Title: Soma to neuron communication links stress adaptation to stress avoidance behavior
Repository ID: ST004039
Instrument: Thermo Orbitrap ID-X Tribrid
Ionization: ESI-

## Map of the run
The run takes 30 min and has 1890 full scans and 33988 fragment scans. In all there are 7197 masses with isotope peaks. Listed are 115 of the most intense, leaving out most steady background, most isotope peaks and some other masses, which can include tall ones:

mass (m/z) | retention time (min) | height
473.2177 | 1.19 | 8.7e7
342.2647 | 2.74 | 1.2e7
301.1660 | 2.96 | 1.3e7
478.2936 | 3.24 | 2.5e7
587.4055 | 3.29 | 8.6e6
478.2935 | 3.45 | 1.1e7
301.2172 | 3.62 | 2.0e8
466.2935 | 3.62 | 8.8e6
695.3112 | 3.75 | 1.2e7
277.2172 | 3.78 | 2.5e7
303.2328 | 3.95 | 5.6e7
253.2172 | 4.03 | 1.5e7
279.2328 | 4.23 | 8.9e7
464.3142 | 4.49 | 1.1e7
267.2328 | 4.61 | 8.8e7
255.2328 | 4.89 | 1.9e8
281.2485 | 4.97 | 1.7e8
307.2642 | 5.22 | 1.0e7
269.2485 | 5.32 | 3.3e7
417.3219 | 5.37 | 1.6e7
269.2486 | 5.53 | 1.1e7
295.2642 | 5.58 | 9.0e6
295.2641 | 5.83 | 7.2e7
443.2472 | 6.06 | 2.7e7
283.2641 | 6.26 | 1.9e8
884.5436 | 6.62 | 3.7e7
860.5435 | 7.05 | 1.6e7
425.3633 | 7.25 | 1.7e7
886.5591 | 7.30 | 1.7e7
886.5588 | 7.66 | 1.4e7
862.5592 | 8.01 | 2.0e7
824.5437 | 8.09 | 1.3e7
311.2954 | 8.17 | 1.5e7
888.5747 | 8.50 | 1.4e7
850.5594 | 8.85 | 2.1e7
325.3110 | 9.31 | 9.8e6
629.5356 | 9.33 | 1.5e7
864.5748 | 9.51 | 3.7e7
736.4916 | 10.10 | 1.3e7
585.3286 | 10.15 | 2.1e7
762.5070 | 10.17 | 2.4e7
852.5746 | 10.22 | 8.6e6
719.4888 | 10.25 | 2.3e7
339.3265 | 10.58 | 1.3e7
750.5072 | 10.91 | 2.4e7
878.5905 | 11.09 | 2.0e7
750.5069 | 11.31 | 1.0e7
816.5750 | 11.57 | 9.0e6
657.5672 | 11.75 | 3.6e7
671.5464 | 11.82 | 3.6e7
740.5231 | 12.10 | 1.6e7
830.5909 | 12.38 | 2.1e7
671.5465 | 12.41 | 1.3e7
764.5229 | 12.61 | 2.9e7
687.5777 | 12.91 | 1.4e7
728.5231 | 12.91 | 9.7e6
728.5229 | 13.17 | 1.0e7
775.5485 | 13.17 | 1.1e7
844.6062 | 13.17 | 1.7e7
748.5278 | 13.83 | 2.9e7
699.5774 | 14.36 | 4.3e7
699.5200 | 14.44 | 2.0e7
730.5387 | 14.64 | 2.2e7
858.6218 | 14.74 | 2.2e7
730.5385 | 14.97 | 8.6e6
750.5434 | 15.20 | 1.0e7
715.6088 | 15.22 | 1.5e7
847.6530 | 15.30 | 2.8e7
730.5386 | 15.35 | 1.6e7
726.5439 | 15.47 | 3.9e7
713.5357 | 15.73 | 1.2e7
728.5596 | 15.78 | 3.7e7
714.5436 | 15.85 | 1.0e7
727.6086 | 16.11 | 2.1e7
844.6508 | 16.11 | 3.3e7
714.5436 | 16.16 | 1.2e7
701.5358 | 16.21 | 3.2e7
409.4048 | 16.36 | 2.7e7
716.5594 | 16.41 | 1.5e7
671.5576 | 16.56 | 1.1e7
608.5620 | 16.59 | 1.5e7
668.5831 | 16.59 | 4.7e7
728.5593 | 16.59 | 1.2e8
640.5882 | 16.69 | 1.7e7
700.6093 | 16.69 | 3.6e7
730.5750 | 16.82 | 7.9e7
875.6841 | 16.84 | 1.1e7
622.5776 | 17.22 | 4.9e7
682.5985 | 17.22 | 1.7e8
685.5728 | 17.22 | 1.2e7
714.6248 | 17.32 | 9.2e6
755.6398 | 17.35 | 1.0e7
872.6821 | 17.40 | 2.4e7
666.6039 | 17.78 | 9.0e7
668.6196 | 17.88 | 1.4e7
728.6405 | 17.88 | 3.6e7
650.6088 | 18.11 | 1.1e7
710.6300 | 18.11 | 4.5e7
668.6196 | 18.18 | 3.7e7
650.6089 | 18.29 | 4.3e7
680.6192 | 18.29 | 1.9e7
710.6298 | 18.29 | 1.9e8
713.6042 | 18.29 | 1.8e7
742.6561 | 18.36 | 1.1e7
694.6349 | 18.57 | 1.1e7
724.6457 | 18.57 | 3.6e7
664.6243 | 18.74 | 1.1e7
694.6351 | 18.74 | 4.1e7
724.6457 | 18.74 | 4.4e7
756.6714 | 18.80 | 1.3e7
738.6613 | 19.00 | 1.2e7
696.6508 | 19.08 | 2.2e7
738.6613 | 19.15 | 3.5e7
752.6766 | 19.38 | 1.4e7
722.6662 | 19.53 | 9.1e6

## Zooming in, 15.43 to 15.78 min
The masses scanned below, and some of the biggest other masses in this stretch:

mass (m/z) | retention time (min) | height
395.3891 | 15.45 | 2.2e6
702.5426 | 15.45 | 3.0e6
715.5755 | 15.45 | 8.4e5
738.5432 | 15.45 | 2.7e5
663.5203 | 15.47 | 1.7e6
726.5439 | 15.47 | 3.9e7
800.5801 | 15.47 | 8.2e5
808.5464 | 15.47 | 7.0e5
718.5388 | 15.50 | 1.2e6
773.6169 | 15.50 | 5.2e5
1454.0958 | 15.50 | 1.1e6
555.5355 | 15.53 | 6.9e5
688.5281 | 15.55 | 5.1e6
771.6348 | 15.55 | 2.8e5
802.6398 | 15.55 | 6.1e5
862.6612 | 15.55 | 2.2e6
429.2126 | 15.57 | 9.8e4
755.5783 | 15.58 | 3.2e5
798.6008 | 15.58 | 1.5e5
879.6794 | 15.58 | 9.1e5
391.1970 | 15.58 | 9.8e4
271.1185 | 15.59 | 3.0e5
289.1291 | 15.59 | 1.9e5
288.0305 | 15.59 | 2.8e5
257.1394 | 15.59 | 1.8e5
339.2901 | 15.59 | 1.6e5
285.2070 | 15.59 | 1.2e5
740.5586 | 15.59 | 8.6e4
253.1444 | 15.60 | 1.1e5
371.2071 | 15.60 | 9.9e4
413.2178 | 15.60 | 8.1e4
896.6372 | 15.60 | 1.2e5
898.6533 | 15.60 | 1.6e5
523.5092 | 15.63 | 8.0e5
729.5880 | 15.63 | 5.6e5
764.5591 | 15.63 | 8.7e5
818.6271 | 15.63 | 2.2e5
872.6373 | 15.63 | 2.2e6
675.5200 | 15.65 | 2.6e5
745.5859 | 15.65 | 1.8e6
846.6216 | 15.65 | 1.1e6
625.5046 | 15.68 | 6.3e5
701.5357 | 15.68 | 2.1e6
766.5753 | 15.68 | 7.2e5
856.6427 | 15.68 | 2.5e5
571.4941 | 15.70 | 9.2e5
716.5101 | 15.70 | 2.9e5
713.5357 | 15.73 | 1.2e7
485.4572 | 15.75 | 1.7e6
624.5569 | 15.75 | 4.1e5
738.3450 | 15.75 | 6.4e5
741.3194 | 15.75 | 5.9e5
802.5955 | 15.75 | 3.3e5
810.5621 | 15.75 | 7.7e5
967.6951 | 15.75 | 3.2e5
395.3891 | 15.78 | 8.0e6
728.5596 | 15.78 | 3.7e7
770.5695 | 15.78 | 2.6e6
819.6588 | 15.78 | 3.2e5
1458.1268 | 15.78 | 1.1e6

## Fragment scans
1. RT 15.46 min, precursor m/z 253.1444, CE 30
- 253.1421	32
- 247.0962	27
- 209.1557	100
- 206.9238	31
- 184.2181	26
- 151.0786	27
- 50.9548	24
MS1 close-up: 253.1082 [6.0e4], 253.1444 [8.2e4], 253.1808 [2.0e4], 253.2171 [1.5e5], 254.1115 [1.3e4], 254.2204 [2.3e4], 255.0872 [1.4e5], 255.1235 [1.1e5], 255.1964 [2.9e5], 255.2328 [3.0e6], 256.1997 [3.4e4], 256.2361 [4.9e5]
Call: Ion formula probably C14H21O4-. This scan alone may not settle the call. The spectrum may be mixed.

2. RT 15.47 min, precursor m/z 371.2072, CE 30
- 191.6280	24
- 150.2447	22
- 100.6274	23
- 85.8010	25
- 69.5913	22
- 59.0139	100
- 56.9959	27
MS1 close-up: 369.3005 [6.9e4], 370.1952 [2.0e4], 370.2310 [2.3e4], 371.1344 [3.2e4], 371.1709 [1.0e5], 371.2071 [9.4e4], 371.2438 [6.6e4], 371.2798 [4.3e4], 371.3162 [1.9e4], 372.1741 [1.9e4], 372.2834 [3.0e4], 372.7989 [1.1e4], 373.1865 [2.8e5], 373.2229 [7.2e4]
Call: Ion formula C19H31O7-; adduct and structure open. Much of the strong signal is not assigned to this ion. The spectrum may be mixed.

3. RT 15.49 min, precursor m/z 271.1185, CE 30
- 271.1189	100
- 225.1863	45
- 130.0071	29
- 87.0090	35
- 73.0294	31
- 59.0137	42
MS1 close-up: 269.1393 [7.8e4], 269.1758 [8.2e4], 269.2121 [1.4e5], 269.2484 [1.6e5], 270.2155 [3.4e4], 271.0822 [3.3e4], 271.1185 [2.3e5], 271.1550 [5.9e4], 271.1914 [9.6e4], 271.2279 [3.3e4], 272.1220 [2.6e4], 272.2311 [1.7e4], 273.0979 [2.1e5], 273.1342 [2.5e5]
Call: Ion formula C13H19O6-; adduct and structure open. This scan alone may not settle the call.

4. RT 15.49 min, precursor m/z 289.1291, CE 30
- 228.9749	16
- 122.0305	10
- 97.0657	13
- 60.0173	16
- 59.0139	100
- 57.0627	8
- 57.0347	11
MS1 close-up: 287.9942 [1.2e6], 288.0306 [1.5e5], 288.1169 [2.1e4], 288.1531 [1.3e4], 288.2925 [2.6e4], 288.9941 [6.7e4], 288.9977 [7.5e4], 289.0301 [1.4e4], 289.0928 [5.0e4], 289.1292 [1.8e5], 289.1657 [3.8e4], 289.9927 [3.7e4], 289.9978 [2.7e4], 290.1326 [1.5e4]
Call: Ion formula probably C13H21O7-. The spectrum may be mixed.

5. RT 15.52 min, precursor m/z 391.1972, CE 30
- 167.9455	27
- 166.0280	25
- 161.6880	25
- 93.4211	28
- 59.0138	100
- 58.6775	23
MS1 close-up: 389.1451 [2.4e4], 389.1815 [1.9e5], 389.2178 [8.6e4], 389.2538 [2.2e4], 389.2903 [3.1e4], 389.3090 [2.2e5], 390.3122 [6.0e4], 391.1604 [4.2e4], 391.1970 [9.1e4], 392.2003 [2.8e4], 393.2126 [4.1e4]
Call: Ion formula probably C18H31O9-. This scan alone may not settle the call.

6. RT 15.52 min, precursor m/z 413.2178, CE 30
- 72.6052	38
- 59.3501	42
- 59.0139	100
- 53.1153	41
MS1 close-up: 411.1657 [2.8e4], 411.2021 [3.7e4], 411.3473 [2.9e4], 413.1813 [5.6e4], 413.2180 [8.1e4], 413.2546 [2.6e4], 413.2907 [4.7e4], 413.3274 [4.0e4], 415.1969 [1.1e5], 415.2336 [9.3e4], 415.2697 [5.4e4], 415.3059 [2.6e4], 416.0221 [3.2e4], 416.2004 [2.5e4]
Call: Ion formula probably C21H33O8-. This scan alone may not settle the call. Much of the strong signal is not assigned to this ion. The spectrum may be mixed.

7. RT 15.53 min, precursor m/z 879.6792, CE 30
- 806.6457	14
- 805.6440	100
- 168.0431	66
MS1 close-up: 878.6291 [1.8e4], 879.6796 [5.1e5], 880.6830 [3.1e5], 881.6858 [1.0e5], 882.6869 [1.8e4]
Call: Fragment formulas: 805.6440 C44H90N2O8P-, 168.0431 C4H11NO4P-. A weak lead: SM 40:0;O4, C45H93N2O8P, [M+CH3COO]-.

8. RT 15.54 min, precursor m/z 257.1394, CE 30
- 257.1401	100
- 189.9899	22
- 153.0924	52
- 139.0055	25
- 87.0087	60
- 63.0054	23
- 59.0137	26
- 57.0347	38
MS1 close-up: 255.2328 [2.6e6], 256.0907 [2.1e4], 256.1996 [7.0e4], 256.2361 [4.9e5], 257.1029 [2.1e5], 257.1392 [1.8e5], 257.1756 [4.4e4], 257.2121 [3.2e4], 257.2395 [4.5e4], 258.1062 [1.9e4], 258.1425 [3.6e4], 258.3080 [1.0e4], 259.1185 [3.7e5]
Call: Assigned ions: 153.0924 C9H13O2-, 87.0087 C3H3O3-, 59.0137 C2H3O2-, 57.0347 C3H5O-. Ion formula C13H21O5-; adduct and structure open.

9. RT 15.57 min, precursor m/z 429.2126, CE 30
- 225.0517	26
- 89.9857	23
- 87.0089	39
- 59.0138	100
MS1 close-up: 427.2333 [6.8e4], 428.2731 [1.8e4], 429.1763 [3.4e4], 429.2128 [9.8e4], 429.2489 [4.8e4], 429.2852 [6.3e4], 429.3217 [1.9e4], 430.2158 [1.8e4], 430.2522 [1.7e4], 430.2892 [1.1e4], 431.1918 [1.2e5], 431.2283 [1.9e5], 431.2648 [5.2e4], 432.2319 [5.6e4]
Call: Ion formula probably C21H33O9-. The spectrum may be mixed.

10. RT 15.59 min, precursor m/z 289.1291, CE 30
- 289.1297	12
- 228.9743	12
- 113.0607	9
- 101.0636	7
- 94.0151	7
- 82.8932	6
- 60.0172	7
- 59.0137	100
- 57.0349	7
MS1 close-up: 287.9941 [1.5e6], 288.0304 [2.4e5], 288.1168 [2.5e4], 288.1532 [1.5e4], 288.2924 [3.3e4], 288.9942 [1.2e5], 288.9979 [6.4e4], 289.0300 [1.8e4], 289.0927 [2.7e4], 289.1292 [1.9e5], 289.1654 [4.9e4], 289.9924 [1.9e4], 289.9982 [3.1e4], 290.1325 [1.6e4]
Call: Ion formula probably C13H21O7-. The spectrum may be mixed.

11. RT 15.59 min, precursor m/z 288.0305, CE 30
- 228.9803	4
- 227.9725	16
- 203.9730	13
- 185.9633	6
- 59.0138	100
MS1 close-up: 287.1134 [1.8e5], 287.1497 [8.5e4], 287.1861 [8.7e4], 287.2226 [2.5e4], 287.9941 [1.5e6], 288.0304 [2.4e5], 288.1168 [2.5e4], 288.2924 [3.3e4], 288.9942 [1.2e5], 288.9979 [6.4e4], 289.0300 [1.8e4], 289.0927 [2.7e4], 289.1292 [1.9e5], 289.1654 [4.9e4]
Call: Ranked ion formulas (unconfirmed): C11H12Cl2N3O2- 0.10. The spectrum may be mixed.

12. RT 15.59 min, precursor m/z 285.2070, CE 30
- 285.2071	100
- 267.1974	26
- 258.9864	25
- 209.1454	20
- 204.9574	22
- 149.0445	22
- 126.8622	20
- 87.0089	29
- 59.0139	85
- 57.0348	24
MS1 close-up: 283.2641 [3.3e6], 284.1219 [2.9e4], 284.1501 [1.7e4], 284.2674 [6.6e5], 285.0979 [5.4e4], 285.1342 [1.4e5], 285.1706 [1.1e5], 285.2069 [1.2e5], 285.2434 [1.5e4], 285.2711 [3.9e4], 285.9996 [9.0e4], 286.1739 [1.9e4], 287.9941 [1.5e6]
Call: Ion formula C16H29O4-; adduct and structure open.

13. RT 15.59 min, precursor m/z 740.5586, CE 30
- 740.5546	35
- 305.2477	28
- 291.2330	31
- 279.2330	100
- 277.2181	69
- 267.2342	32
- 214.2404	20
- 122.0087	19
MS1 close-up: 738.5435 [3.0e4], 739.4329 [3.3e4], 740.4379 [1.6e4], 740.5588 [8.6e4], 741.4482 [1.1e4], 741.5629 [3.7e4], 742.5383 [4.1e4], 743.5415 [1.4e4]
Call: Fragments: 291.2330 C19H31O2-, 279.2330 C18H31O2-, 277.2181 C18H29O2-. Likely the lipid PC O-34:3 (C42H80NO7P, [M-H]-).

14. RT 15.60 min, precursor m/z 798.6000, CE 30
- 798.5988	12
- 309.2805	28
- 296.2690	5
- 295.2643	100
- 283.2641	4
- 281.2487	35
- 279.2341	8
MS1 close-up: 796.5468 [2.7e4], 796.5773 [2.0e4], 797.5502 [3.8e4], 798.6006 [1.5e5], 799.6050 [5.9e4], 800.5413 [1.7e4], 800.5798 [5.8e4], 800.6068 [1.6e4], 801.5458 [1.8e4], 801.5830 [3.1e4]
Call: Ion C45H85NO8P-, likely [M-H]- of C45H86NO8P; structure open. Class: Glycerophospholipids.

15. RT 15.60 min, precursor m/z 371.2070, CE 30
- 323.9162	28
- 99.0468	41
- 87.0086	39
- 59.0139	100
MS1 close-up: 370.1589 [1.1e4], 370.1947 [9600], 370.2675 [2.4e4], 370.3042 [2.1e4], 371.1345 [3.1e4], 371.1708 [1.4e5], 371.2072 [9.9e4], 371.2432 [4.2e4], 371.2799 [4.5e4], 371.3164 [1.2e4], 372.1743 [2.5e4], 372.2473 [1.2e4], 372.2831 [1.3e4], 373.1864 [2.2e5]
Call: Fragment formulas: 87.0086 C3H3O3-, 59.0139 C2H3O2-. Ion formula C19H31O7-; adduct and structure open.

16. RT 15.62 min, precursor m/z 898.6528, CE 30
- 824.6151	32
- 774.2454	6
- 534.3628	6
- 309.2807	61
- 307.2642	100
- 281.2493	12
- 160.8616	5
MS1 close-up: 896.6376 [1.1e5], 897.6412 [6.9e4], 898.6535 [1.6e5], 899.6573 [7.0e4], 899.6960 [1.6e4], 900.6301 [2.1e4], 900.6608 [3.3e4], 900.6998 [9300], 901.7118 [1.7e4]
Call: Assigned ions: 309.2807 C20H37O2-, 307.2642 C20H35O2-. PC 20:1_20:2, C48H90NO8P, [M+CH3COO]-; phosphatidylcholine by its class-specific fragments. Chain lengths come from the fragments; sn-positions and double-bond positions are open.

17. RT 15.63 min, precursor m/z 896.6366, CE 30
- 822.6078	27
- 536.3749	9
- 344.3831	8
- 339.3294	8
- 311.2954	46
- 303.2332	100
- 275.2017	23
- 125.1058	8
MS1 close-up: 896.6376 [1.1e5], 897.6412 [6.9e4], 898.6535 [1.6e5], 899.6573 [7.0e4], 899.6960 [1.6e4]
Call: Ion C50H91NO10P-, likely [M+CH3COO]- of C48H88NO8P; structure open. Class: Glycerophospholipids.

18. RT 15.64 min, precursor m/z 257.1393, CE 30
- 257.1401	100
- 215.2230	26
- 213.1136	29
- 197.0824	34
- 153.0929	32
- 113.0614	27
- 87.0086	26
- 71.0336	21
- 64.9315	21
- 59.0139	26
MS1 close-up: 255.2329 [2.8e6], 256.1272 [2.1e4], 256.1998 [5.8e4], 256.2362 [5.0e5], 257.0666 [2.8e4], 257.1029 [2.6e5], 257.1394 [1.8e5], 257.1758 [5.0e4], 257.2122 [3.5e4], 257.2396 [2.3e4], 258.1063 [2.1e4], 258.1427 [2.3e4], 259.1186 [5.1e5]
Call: Fragment formulas: 197.0824 C10H13O4-, 153.0929 C9H13O2-. Ion formula probably C13H21O5-. The spectrum may be mixed.

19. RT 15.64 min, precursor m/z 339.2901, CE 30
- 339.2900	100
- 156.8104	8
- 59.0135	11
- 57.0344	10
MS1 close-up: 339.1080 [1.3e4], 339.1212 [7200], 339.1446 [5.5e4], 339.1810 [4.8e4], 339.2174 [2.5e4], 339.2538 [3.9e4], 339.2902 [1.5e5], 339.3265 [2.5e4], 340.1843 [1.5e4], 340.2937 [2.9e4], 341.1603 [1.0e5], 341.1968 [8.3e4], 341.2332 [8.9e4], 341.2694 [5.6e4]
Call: Ion formula C21H39O3-; adduct and structure open.

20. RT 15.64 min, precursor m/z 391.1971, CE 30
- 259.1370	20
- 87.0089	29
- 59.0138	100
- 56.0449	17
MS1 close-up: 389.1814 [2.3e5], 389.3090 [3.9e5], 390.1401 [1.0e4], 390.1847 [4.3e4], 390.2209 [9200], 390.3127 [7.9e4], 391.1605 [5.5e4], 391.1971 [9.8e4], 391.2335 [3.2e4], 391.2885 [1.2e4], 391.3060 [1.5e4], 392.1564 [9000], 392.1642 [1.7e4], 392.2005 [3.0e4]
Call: Ion formula C18H31O9-; adduct and structure open. This scan alone may not settle the call. The spectrum may be mixed.

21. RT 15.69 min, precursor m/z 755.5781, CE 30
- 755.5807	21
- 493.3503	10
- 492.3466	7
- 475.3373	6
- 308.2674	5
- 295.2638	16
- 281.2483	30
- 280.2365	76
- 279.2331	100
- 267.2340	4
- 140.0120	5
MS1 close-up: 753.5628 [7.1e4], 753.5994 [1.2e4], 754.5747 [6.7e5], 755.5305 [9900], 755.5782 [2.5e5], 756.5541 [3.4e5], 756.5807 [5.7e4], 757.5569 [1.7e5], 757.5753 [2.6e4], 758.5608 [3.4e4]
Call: Likely the lipid PE O-38:3 (C43H82NO7P, [M-H]-). What was isolated is the M+1 isotope of that ion.

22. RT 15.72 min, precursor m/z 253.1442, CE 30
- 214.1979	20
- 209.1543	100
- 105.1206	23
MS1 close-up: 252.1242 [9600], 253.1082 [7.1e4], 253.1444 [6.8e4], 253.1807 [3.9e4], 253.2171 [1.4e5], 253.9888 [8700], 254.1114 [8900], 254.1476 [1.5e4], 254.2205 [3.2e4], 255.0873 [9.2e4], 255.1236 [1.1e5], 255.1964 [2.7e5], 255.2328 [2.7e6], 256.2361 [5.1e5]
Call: Ion C14H21O4-, likely [M-H]- of C14H22O4; structure open. The spectrum may be mixed.
Structure candidates for C14H22O4 [M-H]-, most likely first:
- C=C1C(=O)OC(CCCCCCCC)C1C(=O)O, p=26%
- 4-methyl-2-octyl-5-oxo-2H-furan-3-carboxylic acid, CCCCCCCCC1OC(=O)C(C)=C1C(=O)O, p=3%
- none of these, p=71%

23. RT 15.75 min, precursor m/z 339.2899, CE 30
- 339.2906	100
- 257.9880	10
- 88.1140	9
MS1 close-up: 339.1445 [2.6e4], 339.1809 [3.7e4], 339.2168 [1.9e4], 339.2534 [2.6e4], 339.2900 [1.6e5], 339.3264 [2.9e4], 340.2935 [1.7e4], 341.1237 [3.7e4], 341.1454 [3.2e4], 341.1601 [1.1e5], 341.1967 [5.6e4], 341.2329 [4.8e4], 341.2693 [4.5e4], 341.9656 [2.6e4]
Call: Ion formula probably C21H39O3-. This scan alone may not settle the call.

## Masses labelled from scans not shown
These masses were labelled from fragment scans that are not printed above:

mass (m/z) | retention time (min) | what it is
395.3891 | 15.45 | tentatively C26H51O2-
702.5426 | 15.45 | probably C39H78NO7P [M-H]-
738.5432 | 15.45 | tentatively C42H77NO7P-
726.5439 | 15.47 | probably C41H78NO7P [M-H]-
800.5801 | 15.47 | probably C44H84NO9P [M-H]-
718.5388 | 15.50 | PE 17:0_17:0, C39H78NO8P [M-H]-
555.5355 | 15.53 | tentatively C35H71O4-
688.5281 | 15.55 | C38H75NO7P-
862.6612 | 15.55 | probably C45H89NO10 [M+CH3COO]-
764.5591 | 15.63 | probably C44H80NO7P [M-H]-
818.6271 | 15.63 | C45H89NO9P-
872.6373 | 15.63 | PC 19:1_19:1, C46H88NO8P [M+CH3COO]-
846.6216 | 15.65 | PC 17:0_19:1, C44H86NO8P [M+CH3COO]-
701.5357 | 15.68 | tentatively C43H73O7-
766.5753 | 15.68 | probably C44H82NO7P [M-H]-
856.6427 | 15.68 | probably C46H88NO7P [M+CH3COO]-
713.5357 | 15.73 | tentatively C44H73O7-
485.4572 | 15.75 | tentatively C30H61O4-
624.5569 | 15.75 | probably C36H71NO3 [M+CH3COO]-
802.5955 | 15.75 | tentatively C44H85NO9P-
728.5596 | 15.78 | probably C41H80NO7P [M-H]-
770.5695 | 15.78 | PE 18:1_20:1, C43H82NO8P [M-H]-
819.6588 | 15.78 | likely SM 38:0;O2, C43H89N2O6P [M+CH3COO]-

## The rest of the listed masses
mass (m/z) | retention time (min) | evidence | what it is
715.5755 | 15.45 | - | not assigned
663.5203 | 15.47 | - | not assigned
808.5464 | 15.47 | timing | probably [M-H+CH3COONa]- of the molecule that gives 726.5439 (C41H78NO7P)
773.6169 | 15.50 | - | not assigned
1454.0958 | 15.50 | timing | probably [2M-H]- of the molecule that gives 726.5439 (C41H78NO7P)
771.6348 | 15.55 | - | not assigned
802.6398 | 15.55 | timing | probably [M-H]- of the molecule that gives 862.6612 (C45H89NO10)
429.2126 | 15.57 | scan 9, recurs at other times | tentatively C21H33O9- (the spectrum may be mixed) (perhaps background, or a peak's tail)
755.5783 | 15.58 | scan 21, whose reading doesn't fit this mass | not assigned
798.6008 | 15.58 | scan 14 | probably C45H86NO8P [M-H]-
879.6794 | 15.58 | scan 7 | tentatively SM 40:0;O4, C45H93N2O8P [M+CH3COO]-
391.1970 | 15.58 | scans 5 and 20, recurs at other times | tentatively C18H31O9- (perhaps background, or a peak's tail)
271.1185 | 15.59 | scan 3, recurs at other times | probably C13H19O6- (perhaps background, or a peak's tail)
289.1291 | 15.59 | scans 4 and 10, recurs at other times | tentatively C13H21O7- (the spectrum may be mixed) (perhaps background, or a peak's tail)
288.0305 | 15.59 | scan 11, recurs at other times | not assigned (perhaps background, or a peak's tail)
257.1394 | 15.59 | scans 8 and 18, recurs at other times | C13H21O5- (perhaps background, or a peak's tail)
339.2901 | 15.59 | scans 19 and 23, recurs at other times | C21H39O3- (perhaps background, or a peak's tail)
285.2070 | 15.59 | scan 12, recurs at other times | C16H29O4- (perhaps background, or a peak's tail)
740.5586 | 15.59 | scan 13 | likely PC O-34:3, C42H80NO7P [M-H]-
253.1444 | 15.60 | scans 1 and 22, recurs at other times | probably C14H22O4 [M-H]- (the spectrum may be mixed) (perhaps background, or a peak's tail)
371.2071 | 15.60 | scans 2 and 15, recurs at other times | probably C19H31O7- (the spectrum may be mixed) (perhaps background, or a peak's tail)
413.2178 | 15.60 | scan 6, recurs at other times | tentatively C21H33O8- (the spectrum may be mixed) (perhaps background, or a peak's tail)
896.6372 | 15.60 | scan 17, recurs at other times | probably C48H88NO8P [M+CH3COO]- (perhaps background, or a peak's tail)
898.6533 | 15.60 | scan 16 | PC 20:1_20:2, C48H90NO8P [M+CH3COO]-
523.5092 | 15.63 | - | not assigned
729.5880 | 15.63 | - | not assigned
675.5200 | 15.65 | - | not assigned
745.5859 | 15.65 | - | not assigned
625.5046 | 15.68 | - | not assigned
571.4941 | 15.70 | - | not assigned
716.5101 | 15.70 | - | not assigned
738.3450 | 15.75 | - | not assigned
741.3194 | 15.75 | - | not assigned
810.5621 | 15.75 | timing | probably [M-H+CH3COONa]- of the molecule that gives 728.5596 (C41H80NO7P)
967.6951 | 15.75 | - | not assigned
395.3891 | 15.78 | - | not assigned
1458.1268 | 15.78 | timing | probably [2M-H]- of the molecule that gives 728.5596 (C41H80NO7P)

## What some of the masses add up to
- At 15.47 min, 3 masses probably come from one molecule, C41H78NO7P: 726.5439 [M-H]-, 808.5464 [M-H+CH3COONa]- and 1454.0958 [2M-H]-.
- At 15.55 min, 2 masses probably come from one molecule, C45H89NO10: 862.6612 [M+CH3COO]- and 802.6398 [M-H]-.
- At 15.78 min, 3 masses probably come from one molecule, C41H80NO7P: 728.5596 [M-H]-, 810.5621 [M-H+CH3COONa]- and 1458.1268 [2M-H]-.